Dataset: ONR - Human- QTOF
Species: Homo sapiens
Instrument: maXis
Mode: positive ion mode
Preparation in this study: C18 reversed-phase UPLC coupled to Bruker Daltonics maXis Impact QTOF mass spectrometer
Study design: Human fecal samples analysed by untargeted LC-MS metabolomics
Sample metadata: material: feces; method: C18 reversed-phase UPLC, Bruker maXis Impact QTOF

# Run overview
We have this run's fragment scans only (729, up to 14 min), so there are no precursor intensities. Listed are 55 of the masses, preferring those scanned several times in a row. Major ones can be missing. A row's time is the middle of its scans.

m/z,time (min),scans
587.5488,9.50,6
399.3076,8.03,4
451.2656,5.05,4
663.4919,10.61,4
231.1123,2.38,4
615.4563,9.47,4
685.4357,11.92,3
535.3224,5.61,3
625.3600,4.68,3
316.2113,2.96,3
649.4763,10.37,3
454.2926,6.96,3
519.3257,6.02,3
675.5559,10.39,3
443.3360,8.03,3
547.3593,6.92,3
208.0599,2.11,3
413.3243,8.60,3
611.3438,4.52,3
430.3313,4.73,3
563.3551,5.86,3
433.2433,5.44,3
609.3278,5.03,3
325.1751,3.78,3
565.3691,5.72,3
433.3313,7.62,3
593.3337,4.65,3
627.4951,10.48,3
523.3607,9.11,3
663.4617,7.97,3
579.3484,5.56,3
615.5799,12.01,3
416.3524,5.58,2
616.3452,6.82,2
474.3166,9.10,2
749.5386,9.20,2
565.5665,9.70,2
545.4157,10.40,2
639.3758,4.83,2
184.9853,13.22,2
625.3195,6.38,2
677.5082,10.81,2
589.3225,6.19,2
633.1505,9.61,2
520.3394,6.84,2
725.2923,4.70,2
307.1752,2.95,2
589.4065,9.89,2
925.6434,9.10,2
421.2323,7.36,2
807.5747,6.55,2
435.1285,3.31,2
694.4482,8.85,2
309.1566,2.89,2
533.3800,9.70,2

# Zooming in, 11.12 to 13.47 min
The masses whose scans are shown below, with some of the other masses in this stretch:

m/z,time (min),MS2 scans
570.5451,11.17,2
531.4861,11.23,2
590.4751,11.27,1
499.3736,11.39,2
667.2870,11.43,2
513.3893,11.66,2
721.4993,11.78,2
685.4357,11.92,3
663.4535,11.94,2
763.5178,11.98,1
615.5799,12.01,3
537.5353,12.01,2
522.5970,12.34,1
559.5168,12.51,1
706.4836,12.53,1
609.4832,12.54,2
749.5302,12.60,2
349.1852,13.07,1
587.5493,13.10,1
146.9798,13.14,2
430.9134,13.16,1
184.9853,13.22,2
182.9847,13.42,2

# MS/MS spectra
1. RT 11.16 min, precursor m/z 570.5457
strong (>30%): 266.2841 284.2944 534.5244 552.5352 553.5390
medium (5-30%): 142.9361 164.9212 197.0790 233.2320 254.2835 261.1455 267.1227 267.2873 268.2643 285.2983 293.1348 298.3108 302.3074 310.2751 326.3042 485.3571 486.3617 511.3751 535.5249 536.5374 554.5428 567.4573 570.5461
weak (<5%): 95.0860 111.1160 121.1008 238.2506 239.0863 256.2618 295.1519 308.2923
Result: A weak lead: Cer 35:0;O3, C35H71NO4, [M+H]+.
Peak formulas, by exact mass:
- m/z 95.0860 C7H11+
- m/z 111.1160 C8H15+
- m/z 121.1008 C9H13+
- m/z 254.2835 C17H36N+
- m/z 256.2618 C16H34NO+
- m/z 266.2841 C18H36N+
- m/z 268.2643 C17H34NO+
- m/z 284.2944 C18H38NO+
- m/z 298.3108 C19H40NO+
- m/z 310.2751 C19H36NO2+
- m/z 326.3042 C20H40NO2+
- m/z 534.5244 C35H68NO2+ (2 H2O lost)
- m/z 552.5352 C35H70NO3+ (H2O lost)
- m/z 570.5461 precursor

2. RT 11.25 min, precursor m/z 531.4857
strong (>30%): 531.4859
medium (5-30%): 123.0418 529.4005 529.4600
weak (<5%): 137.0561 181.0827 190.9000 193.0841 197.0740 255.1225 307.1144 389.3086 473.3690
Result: Composition C32H64N2NaO2+; not identified further. Another ion of the same compound would help confirm this.

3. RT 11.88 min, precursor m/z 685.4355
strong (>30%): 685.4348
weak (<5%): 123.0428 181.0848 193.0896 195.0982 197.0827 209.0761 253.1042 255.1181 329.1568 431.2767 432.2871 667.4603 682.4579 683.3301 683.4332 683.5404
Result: Composition C42H63NaO4P+; not identified further. Another ion of the same compound would help confirm this.

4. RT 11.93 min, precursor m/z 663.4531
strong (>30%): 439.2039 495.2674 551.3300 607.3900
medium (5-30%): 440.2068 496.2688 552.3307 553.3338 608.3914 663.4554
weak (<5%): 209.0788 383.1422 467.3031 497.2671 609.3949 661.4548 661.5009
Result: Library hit: Tris(2,4-di-tert-butylphenyl)phosphate; C42H63O4P; [M+H]+; c1c(C(C)(C)C)ccc(OP(=O)(Oc2ccc(C(C)(C)C)cc2C(C)(C)C)Oc2ccc(C(C)(C)C)cc2C(C)(C)C)c1C(C)(C)C. (Organic phosphoric acids and derivatives).
Peak formulas, by exact mass:
- m/z 383.1422 C22H24O4P+
- m/z 439.2039 C26H32O4P+
- m/z 495.2674 C30H40O4P+
- m/z 551.3300 C34H48O4P+
- m/z 607.3900 C38H56O4P+ (C4H8 lost)
- m/z 663.4554 precursor

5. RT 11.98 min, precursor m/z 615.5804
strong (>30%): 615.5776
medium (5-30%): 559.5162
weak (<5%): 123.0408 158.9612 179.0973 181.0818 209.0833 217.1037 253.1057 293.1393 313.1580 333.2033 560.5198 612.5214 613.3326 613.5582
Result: Likely inorganic or metal-containing ion. A better scan would help confirm this.

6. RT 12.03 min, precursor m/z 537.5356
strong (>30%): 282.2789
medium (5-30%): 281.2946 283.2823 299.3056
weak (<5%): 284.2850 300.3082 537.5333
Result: [M+H]+ of C34H68N2O2; a weak lead is N-[2-(hexadecanoylamino)ethyl]hexadecanamide, CCCCCCCCCCCCCCCC(=O)NCCNC(=O)CCCCCCCCCCCCCCC or something close to it. Class: Fatty Acyls.
Peak formulas, by exact mass:
- m/z 281.2946 C18H37N2+
- m/z 282.2789 C18H36NO+
- m/z 299.3056 C18H39N2O+
- m/z 537.5333 precursor

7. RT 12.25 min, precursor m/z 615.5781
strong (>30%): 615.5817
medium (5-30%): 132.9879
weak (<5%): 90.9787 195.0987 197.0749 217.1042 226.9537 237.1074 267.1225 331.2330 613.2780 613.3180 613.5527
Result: Tentative composition C38H76N2NaO2+. Another ion of the same compound would help confirm this.

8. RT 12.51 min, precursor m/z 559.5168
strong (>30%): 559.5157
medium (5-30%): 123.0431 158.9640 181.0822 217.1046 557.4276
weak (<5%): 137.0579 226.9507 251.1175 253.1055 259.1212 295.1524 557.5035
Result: Likely inorganic or metal-containing ion. A better scan would help confirm this.

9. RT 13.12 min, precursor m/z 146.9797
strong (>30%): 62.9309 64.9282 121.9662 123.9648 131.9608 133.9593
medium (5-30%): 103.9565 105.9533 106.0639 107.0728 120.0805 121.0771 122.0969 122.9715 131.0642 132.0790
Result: Likely inorganic or metal-containing ion.

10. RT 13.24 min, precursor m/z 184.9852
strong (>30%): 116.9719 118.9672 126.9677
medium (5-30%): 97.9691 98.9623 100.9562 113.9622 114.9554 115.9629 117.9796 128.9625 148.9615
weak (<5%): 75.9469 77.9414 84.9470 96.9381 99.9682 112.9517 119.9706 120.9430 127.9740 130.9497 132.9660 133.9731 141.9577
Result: Likely inorganic or metal-containing ion.

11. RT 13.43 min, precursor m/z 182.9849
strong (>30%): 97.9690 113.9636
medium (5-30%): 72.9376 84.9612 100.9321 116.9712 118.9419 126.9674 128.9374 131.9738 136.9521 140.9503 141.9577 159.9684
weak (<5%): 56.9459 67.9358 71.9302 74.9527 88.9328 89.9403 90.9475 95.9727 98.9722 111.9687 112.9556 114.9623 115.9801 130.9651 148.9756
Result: Likely inorganic or metal-containing ion.

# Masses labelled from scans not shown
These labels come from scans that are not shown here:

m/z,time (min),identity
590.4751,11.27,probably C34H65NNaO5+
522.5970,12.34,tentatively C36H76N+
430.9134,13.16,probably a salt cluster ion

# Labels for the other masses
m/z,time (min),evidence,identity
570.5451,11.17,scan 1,"tentatively Cer 35:0;O3, C35H71NO4 [M+H]+"
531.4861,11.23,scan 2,probably C32H64N2NaO2+
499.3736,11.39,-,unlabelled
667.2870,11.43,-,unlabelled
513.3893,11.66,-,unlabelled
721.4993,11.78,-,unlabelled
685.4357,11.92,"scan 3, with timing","probably [M+Na]+ of the molecule that gives 663.4535 (putatively Tris(2,4-di-tert-butylphenyl)phosphate), usually a lab contaminant"
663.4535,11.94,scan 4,"putatively Tris(2,4-di-tert-butylphenyl)phosphate, C42H63O4P [M+H]+, usually a lab contaminant"
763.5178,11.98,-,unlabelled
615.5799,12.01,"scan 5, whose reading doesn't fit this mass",unlabelled
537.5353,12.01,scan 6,"tentatively N-[2-(hexadecanoylamino)ethyl]hexadecanamide or an isomer, C34H68N2O2 [M+H]+, usually a lab contaminant"
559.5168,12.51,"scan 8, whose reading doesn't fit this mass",unlabelled
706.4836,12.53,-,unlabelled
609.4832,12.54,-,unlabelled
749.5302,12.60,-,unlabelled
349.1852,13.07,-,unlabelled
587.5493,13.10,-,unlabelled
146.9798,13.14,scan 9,probably an inorganic or metal-containing ion
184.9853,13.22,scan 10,probably an inorganic or metal-containing ion
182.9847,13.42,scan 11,probably an inorganic or metal-containing ion

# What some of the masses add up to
- At 11.94 min, 2 masses probably come from one molecule, putatively Tris(2,4-di-tert-butylphenyl)phosphate (C42H63O4P), usually a lab contaminant: 663.4535 [M+H]+ and 685.4357 [M+Na]+.